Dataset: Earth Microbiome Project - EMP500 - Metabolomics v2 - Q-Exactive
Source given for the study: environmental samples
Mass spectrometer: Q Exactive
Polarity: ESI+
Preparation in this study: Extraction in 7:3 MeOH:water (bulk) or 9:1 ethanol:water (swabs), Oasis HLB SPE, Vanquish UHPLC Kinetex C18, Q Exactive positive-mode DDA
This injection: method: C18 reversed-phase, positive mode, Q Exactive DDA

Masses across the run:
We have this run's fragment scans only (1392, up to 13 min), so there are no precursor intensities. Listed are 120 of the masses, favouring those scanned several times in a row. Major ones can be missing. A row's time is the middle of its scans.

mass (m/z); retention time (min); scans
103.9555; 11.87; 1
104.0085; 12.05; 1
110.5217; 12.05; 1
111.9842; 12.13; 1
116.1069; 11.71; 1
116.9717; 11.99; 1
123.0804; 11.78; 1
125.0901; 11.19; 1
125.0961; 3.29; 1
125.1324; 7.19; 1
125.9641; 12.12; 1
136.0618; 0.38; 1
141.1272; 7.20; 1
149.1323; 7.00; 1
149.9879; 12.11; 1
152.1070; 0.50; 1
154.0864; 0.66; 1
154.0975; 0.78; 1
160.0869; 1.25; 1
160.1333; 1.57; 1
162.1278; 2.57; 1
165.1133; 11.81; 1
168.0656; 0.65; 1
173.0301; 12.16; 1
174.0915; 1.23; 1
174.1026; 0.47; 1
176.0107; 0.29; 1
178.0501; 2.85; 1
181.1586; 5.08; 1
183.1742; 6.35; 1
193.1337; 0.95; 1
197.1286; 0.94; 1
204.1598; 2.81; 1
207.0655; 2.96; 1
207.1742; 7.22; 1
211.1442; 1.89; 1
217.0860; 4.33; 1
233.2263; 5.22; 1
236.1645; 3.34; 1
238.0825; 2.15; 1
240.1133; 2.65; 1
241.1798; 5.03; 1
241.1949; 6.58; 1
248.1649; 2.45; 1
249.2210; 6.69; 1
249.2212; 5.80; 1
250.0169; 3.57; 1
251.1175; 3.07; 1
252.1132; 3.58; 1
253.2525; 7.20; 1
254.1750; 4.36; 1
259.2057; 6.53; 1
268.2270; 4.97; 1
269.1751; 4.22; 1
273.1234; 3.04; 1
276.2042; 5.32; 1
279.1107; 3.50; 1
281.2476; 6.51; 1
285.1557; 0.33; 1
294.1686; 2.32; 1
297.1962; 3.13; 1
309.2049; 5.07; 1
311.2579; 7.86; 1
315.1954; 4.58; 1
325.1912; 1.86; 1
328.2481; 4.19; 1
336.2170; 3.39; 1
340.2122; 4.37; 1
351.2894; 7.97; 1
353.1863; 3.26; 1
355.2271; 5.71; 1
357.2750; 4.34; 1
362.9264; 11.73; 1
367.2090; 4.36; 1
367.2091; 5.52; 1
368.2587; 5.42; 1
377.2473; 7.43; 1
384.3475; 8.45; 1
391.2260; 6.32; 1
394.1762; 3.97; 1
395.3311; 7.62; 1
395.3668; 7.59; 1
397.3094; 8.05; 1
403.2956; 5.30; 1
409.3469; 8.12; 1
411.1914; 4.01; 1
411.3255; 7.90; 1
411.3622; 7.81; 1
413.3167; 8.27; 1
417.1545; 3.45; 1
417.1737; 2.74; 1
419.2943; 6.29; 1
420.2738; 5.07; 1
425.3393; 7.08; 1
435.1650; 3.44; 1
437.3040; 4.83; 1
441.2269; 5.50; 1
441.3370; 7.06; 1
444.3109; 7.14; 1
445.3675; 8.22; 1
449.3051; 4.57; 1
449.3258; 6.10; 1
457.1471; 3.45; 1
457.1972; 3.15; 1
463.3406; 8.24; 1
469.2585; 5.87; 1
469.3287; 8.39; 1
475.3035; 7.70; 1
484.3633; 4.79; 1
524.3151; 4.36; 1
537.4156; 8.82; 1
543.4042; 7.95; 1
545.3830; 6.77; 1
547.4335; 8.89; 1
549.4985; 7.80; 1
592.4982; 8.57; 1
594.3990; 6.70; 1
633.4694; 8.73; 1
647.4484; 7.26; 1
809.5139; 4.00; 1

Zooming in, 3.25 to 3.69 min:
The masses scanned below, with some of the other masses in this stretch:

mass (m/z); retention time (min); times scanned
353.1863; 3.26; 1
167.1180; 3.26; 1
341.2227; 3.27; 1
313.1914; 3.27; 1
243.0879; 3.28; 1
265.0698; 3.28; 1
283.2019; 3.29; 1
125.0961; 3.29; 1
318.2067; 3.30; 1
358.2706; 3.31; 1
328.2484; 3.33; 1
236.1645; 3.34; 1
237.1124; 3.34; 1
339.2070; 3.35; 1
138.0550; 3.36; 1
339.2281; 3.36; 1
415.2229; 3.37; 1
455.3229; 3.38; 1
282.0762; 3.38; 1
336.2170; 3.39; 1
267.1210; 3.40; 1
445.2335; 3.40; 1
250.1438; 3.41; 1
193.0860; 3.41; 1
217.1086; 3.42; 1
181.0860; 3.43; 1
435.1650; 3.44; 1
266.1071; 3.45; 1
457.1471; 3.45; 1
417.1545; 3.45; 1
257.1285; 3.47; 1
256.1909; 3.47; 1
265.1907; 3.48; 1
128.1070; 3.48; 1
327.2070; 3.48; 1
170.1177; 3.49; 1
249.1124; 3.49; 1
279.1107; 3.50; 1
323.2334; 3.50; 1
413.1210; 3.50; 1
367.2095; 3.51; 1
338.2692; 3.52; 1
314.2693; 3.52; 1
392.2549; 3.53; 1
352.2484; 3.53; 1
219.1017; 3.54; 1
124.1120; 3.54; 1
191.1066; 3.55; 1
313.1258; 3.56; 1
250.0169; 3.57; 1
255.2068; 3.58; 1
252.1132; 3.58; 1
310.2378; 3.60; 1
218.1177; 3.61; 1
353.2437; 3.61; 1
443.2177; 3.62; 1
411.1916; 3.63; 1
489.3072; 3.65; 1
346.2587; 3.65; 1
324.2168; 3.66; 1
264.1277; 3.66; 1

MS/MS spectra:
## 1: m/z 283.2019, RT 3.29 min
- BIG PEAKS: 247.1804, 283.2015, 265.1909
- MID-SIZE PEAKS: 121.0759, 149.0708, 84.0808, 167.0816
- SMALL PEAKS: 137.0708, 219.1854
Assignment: Ion formula probably C15H27N2O3+. Confidence 0.73.
Peak formulas, by exact mass:
m/z 84.0808 C5H10N+
m/z 121.0759 C7H9N2+
m/z 137.0708 C7H9N2O+
m/z 149.0708 C8H9N2O+
m/z 167.0816 C8H11N2O2+
m/z 247.1804 C15H23N2O+ (loss of 2 H2O)
m/z 265.1909 C15H25N2O2+ (loss of H2O)
m/z 283.2015 C15H27N2O3+ (precursor)

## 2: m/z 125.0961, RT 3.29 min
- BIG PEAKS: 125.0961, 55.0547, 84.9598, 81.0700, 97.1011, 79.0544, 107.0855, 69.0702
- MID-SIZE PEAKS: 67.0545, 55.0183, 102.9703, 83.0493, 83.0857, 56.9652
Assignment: Likely formula C8H12O ([M+H]+, ion C8H13O+). Confidence 0.79.
Peak formulas, by exact mass:
m/z 55.0183 C3H3O+ (loss of C5H10)
m/z 55.0547 C4H7+ (loss of C4H6O)
m/z 67.0545 C5H7+ (loss of C3H6O)
m/z 69.0702 C5H9+ (loss of C3H4O)
m/z 79.0544 C6H7+ (loss of C2H6O)
m/z 81.0700 C6H9+ (loss of C2H4O)
m/z 83.0493 C5H7O+ (loss of C3H6)
m/z 83.0857 C6H11+ (loss of C2H2O)
m/z 97.1011 C7H13+ (loss of CO)
m/z 107.0855 C8H11+ (loss of H2O)
m/z 125.0961 C8H13O+ (precursor)

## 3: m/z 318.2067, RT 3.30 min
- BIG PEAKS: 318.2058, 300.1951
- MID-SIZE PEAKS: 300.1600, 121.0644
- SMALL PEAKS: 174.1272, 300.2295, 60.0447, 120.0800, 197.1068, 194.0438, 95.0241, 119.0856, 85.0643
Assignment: Ion formula C19H28NO3+; adduct and structure open. Confidence 1.00.
Peak formulas, by exact mass:
m/z 60.0447 C2H6NO+
m/z 120.0800 C8H10N+
m/z 121.0644 C8H9O+
m/z 174.1272 C12H16N+
m/z 300.1951 C19H26NO2+ (loss of H2O)
m/z 318.2058 C19H28NO3+ (precursor)

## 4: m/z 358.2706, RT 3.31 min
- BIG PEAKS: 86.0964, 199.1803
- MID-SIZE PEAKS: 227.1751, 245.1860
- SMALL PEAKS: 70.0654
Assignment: Likely formula C18H35N3O4 ([M+H]+, ion C18H36N3O4+). Confidence 0.99.
Chance of each structure for C18H35N3O4 [M+H]+:
0.15 Leu-leu-leu, CC(C)CC(N)C(=O)NC(CC(C)C)C(=O)NC(CC(C)C)C(=O)O
0.04 Ile-Ile-Ile, CCC(C)C(N)C(=O)NC(C(=O)NC(C(=O)O)C(C)CC)C(C)CC
0.81 not listed
Peak formulas, by exact mass:
m/z 86.0964 C5H12N+
m/z 199.1803 C11H23N2O+
m/z 227.1751 C12H23N2O2+
m/z 245.1860 C12H25N2O3+

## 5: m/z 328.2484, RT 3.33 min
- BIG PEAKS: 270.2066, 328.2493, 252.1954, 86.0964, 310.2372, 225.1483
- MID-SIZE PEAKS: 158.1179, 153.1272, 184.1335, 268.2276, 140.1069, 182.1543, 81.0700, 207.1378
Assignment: Likely formula C18H33NO4 ([M+H]+, ion C18H34NO4+). Confidence 0.74.
Peak formulas, by exact mass:
m/z 81.0700 C6H9+
m/z 86.0964 C5H12N+
m/z 140.1069 C8H14NO+
m/z 153.1272 C10H17O+
m/z 158.1179 C8H16NO2+
m/z 182.1543 C11H20NO+
m/z 184.1335 C10H18NO2+
m/z 225.1483 C13H21O3+
m/z 252.1954 C15H26NO2+ (loss of C3H8O2)
m/z 268.2276 C16H30NO2+ (loss of C2H4O2)
m/z 270.2066 C15H28NO3+ (loss of C3H6O)
m/z 310.2372 C18H32NO3+ (loss of H2O)
m/z 328.2493 C18H34NO4+ (precursor)

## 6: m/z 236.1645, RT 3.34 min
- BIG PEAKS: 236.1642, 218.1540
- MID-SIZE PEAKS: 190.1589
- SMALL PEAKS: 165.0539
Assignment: Likely formula C14H21NO2 ([M+H]+, ion C14H22NO2+). Confidence 0.83.
Peak formulas, by exact mass:
m/z 190.1589 C13H20N+ (loss of CH2O2)
m/z 218.1540 C14H20NO+ (loss of H2O)
m/z 236.1642 C14H22NO2+ (precursor)

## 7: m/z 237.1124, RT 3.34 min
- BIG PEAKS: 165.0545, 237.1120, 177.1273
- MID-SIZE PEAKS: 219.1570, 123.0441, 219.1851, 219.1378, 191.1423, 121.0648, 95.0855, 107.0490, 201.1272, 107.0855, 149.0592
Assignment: Likely formula C13H16O4 ([M+H]+, ion C13H17O4+). Confidence 0.70.
Chance of each structure for C13H16O4 [M+H]+:
0.18 CC(=O)c1ccc2c(c1)C(O)C(C(C)(C)O)O2
0.03 O=C(CCc1ccc(O)cc1)OCC=CCO (in silico)
0.79 not listed
Peak formulas, by exact mass:
m/z 95.0855 C7H11+
m/z 107.0490 C7H7O+
m/z 107.0855 C8H11+
m/z 121.0648 C8H9O+
m/z 123.0441 C7H7O2+
m/z 149.0592 C9H9O2+ (loss of C4H8O2)
m/z 165.0545 C9H9O3+ (loss of C4H8O)
m/z 237.1120 C13H17O4+ (precursor)

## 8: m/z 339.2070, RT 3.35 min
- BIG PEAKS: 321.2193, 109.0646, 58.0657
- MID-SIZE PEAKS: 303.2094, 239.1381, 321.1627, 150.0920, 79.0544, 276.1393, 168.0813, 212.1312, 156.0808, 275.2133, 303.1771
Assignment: Ion formula probably C21H27N2O2+. A better scan would help confirm this.

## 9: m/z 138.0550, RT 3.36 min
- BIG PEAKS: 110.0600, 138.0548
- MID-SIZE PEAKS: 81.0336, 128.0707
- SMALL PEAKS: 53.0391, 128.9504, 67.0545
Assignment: Ion formula C7H8NO2+; adduct and structure open. Confidence 1.00.
Peak formulas, by exact mass:
m/z 81.0336 C5H5O+ (loss of C2H3NO)
m/z 110.0600 C6H8NO+ (loss of CO)
m/z 138.0548 C7H8NO2+ (precursor)

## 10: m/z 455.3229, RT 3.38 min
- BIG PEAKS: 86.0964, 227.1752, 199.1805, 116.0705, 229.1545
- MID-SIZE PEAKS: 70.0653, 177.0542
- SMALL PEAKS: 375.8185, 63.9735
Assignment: Likely formula C23H42N4O5 ([M+H]+, ion C23H43N4O5+). Confidence 1.00. Class: Polypeptides.
Peak formulas, by exact mass:
m/z 70.0653 C4H8N+
m/z 86.0964 C5H12N+
m/z 116.0705 C5H10NO2+
m/z 177.0542 C10H9O3+
m/z 199.1805 C11H23N2O+
m/z 227.1752 C12H23N2O2+
m/z 229.1545 C11H21N2O3+

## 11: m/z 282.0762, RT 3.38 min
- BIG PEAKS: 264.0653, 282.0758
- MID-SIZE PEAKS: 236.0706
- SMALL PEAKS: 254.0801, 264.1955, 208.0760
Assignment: Likely formula C16H11NO4 ([M+H]+, ion C16H12NO4+). Confidence 0.95.
Peak formulas, by exact mass:
m/z 236.0706 C15H10NO2+ (loss of CH2O2)
m/z 254.0801 C15H12NO3+ (loss of CO)
m/z 264.0653 C16H10NO3+ (loss of H2O)
m/z 282.0758 C16H12NO4+ (precursor)

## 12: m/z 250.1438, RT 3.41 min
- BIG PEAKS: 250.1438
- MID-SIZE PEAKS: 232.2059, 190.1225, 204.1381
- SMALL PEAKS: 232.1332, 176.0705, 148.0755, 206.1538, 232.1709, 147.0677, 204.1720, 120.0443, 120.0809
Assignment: Ion formula C14H20NO3+; adduct and structure open. Confidence 0.99.
Peak formulas, by exact mass:
m/z 120.0443 C7H6NO+
m/z 120.0809 C8H10N+
m/z 148.0755 C9H10NO+
m/z 176.0705 C10H10NO2+ (loss of C4H10O)
m/z 190.1225 C12H16NO+ (loss of C2H4O2)
m/z 204.1381 C13H18NO+ (loss of CH2O2)
m/z 206.1538 C13H20NO+ (loss of CO2)
m/z 232.1332 C14H18NO2+ (loss of H2O)
m/z 250.1438 C14H20NO3+ (precursor)

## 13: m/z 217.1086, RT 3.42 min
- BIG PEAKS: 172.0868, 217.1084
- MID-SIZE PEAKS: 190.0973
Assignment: Likely formula C11H12N4O ([M+H]+, ion C11H13N4O+). Confidence 0.95.
Peak formulas, by exact mass:
m/z 172.0868 C10H10N3+ (loss of CH3NO)
m/z 190.0973 C10H12N3O+ (loss of HCN)
m/z 217.1084 C11H13N4O+ (precursor)

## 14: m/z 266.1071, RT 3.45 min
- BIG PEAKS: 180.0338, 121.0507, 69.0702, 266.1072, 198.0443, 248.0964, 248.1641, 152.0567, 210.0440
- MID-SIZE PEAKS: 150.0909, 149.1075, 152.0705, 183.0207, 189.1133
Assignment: Likely formula C11H15N5OS ([M+H]+, ion C11H16N5OS+). Confidence 0.91. Class: Imidazopyrimidines.
Chance of each structure for C11H15N5OS [M+H]+:
0.21 CC(C)=CCNc1nc(S(C)=O)nc2nc[nH]c12 (in silico)
0.79 not listed
Peak formulas, by exact mass:
m/z 69.0702 C5H9+
m/z 121.0507 C5H5N4+
m/z 149.1075 C9H13N2+
m/z 150.0909 C9H12NO+
m/z 152.0567 C5H6N5O+
m/z 180.0338 C6H6N5S+ (loss of C5H10O)
m/z 189.1133 C10H13N4+ (loss of CH3NOS)
m/z 198.0443 C6H8N5OS+ (loss of C5H8)
m/z 210.0440 C7H8N5OS+ (loss of C4H8)
m/z 248.0964 C11H14N5S+ (loss of H2O)
m/z 266.1072 C11H16N5OS+ (precursor)

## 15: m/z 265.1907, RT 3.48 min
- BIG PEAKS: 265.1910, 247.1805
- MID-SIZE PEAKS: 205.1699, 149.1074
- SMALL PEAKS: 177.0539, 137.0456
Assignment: Ion formula C15H25N2O2+; adduct and structure open. Confidence 0.93.
Peak formulas, by exact mass:
m/z 149.1074 C9H13N2+
m/z 205.1699 C13H21N2+ (loss of C2H4O2)
m/z 247.1805 C15H23N2O+ (loss of H2O)
m/z 265.1910 C15H25N2O2+ (precursor)

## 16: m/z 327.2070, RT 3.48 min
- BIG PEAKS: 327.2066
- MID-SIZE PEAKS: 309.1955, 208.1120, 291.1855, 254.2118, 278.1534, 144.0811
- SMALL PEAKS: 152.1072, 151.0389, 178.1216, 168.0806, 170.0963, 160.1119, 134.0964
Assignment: Likely formula C20H26N2O2 ([M+H]+, ion C20H27N2O2+). Confidence 0.96.
Chance of each structure for C20H26N2O2 [M+H]+:
0.13 CC=C1CN(C)C2Cc3c([nH]c4ccccc34)C(O)CC1C2CO (in silico)
0.04 CC=C(CO)C1CC2c3[nH]c4ccccc4c3CC(C1CO)N2C (in silico)
0.83 not listed
Peak formulas, by exact mass:
m/z 134.0964 C9H12N+
m/z 144.0811 C10H10N+
m/z 152.1072 C9H14NO+
m/z 160.1119 C11H14N+
m/z 168.0806 C12H10N+
m/z 170.0963 C12H12N+
m/z 178.1216 C11H16NO+
m/z 208.1120 C15H14N+
m/z 278.1534 C19H20NO+
m/z 291.1855 C20H23N2+ (loss of 2 H2O)
m/z 309.1955 C20H25N2O+ (loss of H2O)
m/z 327.2066 C20H27N2O2+ (precursor)

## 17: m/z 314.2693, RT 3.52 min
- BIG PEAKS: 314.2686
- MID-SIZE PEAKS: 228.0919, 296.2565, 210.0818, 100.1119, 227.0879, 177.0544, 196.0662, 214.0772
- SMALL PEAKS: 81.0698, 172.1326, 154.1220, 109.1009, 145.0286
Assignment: Low-mass fragments fit 109.1009 C8H13+, 100.1119 C6H14N+, 81.0698 C6H9+. No formula scored well. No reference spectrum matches.

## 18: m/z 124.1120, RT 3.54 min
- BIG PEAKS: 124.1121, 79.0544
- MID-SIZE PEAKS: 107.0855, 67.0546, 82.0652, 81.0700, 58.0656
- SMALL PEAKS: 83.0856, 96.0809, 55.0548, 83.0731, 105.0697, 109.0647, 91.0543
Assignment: Ion formula C8H14N+; adduct and structure open. Confidence 0.95.
Peak formulas, by exact mass:
m/z 55.0548 C4H7+ (loss of C4H7N)
m/z 58.0656 C3H8N+ (loss of C5H6)
m/z 67.0546 C5H7+ (loss of C3H7N)
m/z 79.0544 C6H7+ (loss of C2H7N)
m/z 81.0700 C6H9+ (loss of C2H5N)
m/z 82.0652 C5H8N+ (loss of C3H6)
m/z 83.0856 C6H11+ (loss of C2H3N)
m/z 96.0809 C6H10N+ (loss of C2H4)
m/z 107.0855 C8H11+ (loss of NH3)
m/z 124.1121 C8H14N+ (precursor)

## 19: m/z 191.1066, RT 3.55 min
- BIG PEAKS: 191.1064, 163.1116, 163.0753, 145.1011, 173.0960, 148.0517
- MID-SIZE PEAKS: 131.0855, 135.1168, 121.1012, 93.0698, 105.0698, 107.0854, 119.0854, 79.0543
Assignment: Ion formula C12H15O2+; adduct and structure open. Confidence 1.00.
Peak formulas, by exact mass:
m/z 79.0543 C6H7+
m/z 93.0698 C7H9+ (loss of C5H6O2)
m/z 105.0698 C8H9+ (loss of C4H6O2)
m/z 107.0854 C8H11+ (loss of C4H4O2)
m/z 119.0854 C9H11+ (loss of C3H4O2)
m/z 131.0855 C10H11+ (loss of C2H4O2)
m/z 135.1168 C10H15+ (loss of C2O2)
m/z 145.1011 C11H13+ (loss of CH2O2)
m/z 148.0517 C9H8O2+•
m/z 163.0753 C10H11O2+ (loss of C2H4)
m/z 163.1116 C11H15O+ (loss of CO)
m/z 173.0960 C12H13O+ (loss of H2O)
m/z 191.1064 C12H15O2+ (precursor)

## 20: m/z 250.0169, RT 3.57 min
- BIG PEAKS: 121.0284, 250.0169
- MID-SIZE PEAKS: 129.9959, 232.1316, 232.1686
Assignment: Ion formula probably C11H8NO4S+. Confidence 0.82.
Peak formulas, by exact mass:
m/z 121.0284 C7H5O2+
m/z 129.9959 C4H4NO2S+
m/z 250.0169 C11H8NO4S+ (precursor)

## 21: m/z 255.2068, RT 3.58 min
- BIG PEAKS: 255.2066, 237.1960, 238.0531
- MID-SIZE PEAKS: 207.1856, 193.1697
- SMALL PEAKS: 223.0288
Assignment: Ion formula probably C14H27N2O2+. Confidence 0.78.
Peak formulas, by exact mass:
m/z 193.1697 C12H21N2+ (loss of C2H6O2)
m/z 207.1856 C13H23N2+ (loss of CH4O2)
m/z 237.1960 C14H25N2O+ (loss of H2O)
m/z 255.2066 C14H27N2O2+ (precursor)

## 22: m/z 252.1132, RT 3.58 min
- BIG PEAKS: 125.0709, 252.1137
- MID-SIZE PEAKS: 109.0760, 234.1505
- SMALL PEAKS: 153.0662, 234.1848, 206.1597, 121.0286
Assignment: Tentative formulas, best first: C15H14N3O+, score 0.37. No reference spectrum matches.

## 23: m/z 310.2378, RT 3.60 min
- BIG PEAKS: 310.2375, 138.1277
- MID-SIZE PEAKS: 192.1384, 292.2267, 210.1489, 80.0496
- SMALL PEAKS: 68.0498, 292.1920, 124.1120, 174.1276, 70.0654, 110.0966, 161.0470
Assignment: Ion formula C18H32NO3+; adduct and structure open. Confidence 0.99.
Peak formulas, by exact mass:
m/z 68.0498 C4H6N+
m/z 70.0654 C4H8N+
m/z 80.0496 C5H6N+
m/z 110.0966 C7H12N+
m/z 124.1120 C8H14N+
m/z 138.1277 C9H16N+
m/z 192.1384 C12H18NO+
m/z 210.1489 C12H20NO2+
m/z 292.2267 C18H30NO2+ (loss of H2O)
m/z 310.2375 C18H32NO3+ (precursor)

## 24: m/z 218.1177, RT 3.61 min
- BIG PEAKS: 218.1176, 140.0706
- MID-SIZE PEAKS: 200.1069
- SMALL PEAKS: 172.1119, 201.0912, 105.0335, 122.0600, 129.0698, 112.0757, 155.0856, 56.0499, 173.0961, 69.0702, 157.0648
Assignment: Likely formula C13H15NO2 ([M+H]+, ion C13H16NO2+). Confidence 0.99.
Chance of each structure for C13H15NO2 [M+H]+:
0.35 3-benzoylazepan-2-one, O=C1NCCCCC1C(=O)c1ccccc1
0.04 3-phenacylpiperidin-2-one, O=C(CC1CCCNC1=O)c1ccccc1 (in silico)
0.61 not listed
Peak formulas, by exact mass:
m/z 56.0499 C3H6N+
m/z 69.0702 C5H9+
m/z 105.0335 C7H5O+
m/z 112.0757 C6H10NO+
m/z 122.0600 C7H8NO+ (loss of C6H8O)
m/z 129.0698 C10H9+ (loss of C3H7NO2)
m/z 140.0706 C7H10NO2+ (loss of C6H6)
m/z 155.0856 C12H11+ (loss of CH5NO2)
m/z 157.0648 C11H9O+ (loss of C2H7NO)
m/z 172.1119 C12H14N+ (loss of CH2O2)
m/z 173.0961 C12H13O+ (loss of CH3NO)
m/z 200.1069 C13H14NO+ (loss of H2O)
m/z 201.0912 C13H13O2+ (loss of NH3)
m/z 218.1176 C13H16NO2+ (precursor)

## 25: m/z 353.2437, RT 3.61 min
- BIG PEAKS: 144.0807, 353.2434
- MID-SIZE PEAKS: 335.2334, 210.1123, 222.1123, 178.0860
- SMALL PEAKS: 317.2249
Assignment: Ion formula probably C19H33N2O4+. This ion alone may not settle the call. Confidence 0.65.
Peak formulas, by exact mass:
m/z 144.0807 C10H10N+
m/z 178.0860 C10H12NO2+
m/z 210.1123 C11H16NO3+
m/z 222.1123 C12H16NO3+
m/z 335.2334 C19H31N2O3+ (loss of H2O)
m/z 353.2434 C19H33N2O4+ (precursor)

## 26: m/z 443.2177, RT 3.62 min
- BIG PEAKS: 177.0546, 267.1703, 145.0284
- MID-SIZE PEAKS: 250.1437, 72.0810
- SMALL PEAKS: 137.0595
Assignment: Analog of Diferuloyl putrescine (COc1cc(C=CC(=O)NCCCCNC(=O)C=Cc2ccc(O)c(OC)c2)ccc1O); mass difference +2.0157, +H2. (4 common, 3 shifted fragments) So [M+H]+ of C24H30N2O6. Suggests two more hydrogens (a reduced form). The formula is firmer than the structure.
Peak formulas, by exact mass:
m/z 145.0284 C9H5O2+
m/z 177.0546 C10H9O3+
m/z 250.1437 C14H20NO3+
m/z 267.1703 C14H23N2O3+

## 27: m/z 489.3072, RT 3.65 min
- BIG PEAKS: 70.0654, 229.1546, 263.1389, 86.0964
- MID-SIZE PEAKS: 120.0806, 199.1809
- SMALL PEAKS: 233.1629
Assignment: Ion formula C26H41N4O5+; adduct and structure open. Confidence 0.91. Class: Polypeptides.
Peak formulas, by exact mass:
m/z 70.0654 C4H8N+
m/z 86.0964 C5H12N+
m/z 120.0806 C8H10N+
m/z 199.1809 C11H23N2O+
m/z 229.1546 C11H21N2O3+
m/z 263.1389 C14H19N2O3+

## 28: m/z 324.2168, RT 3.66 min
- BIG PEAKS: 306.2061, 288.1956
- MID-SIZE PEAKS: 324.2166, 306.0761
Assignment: Likely formula C18H29NO4 ([M+H]+, ion C18H30NO4+). Confidence 0.98.
Peak formulas, by exact mass:
m/z 288.1956 C18H26NO2+ (loss of 2 H2O)
m/z 306.2061 C18H28NO3+ (loss of H2O)
m/z 324.2166 C18H30NO4+ (precursor)

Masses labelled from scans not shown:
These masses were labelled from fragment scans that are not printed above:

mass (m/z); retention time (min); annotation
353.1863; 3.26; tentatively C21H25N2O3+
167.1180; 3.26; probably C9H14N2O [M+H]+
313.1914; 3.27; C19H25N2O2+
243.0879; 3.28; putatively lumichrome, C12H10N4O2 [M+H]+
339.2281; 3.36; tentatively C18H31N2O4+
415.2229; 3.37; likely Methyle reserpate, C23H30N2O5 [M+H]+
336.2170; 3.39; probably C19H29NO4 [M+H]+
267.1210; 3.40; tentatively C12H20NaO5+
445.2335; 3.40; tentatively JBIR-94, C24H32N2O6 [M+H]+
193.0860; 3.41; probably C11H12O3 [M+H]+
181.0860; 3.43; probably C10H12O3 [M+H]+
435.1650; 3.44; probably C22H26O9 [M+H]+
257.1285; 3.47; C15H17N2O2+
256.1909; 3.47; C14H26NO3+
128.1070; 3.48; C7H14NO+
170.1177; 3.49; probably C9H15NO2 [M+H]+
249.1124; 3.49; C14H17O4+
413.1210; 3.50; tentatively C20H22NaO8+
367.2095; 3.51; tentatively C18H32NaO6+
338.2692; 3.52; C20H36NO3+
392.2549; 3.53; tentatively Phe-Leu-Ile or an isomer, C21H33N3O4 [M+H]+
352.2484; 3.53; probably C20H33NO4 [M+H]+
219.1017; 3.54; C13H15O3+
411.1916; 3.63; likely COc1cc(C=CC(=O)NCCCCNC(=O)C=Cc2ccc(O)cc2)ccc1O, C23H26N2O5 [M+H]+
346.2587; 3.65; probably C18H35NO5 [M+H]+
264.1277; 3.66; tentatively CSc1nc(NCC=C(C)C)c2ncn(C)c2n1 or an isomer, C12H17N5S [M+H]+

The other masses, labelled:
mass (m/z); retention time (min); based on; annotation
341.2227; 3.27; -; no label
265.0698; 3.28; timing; probably [M+Na]+ of the molecule that gives 243.0879 (putatively lumichrome)
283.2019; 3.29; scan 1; tentatively C15H27N2O3+
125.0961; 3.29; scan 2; probably C8H12O [M+H]+
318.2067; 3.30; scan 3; C19H28NO3+
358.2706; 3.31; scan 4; probably C18H35N3O4 [M+H]+
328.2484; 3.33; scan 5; probably C18H33NO4 [M+H]+
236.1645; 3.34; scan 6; probably C14H21NO2 [M+H]+
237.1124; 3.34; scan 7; probably C13H16O4 [M+H]+
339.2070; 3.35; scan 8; tentatively C21H27N2O2+
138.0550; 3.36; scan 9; C7H8NO2+
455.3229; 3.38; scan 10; probably C23H42N4O5 [M+H]+
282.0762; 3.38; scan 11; probably C16H11NO4 [M+H]+
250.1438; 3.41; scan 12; C14H20NO3+
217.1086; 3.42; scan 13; probably C11H12N4O [M+H]+
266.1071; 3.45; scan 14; probably C11H15N5OS [M+H]+
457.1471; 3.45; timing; probably [M+Na]+ of the molecule that gives 435.1650 (C22H26O9)
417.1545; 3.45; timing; probably [M+H-H2O]+ of the molecule that gives 435.1650 (C22H26O9)
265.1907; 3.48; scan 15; C15H25N2O2+
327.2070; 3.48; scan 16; probably C20H26N2O2 [M+H]+
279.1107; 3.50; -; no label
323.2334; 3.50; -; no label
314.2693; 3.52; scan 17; no label
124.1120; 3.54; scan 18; C8H14N+
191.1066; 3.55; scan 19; C12H15O2+
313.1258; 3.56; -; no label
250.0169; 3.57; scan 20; tentatively C11H8NO4S+
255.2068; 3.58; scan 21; tentatively C14H27N2O2+
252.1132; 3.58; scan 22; no label
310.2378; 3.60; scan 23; C18H32NO3+
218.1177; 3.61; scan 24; probably C13H15NO2 [M+H]+
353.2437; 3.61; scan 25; tentatively C19H33N2O4+
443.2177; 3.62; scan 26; probably C24H30N2O6 [M+H]+
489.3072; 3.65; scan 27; C26H41N4O5+
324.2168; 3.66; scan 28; probably C18H29NO4 [M+H]+

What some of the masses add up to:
- At 3.28 min, 2 masses probably come from one molecule, putatively lumichrome (C12H10N4O2): 243.0879 [M+H]+ and 265.0698 [M+Na]+.
- At 3.44 min, 3 masses probably come from one molecule, C22H26O9: 435.1650 [M+H]+, 457.1471 [M+Na]+ and 417.1545 [M+H-H2O]+.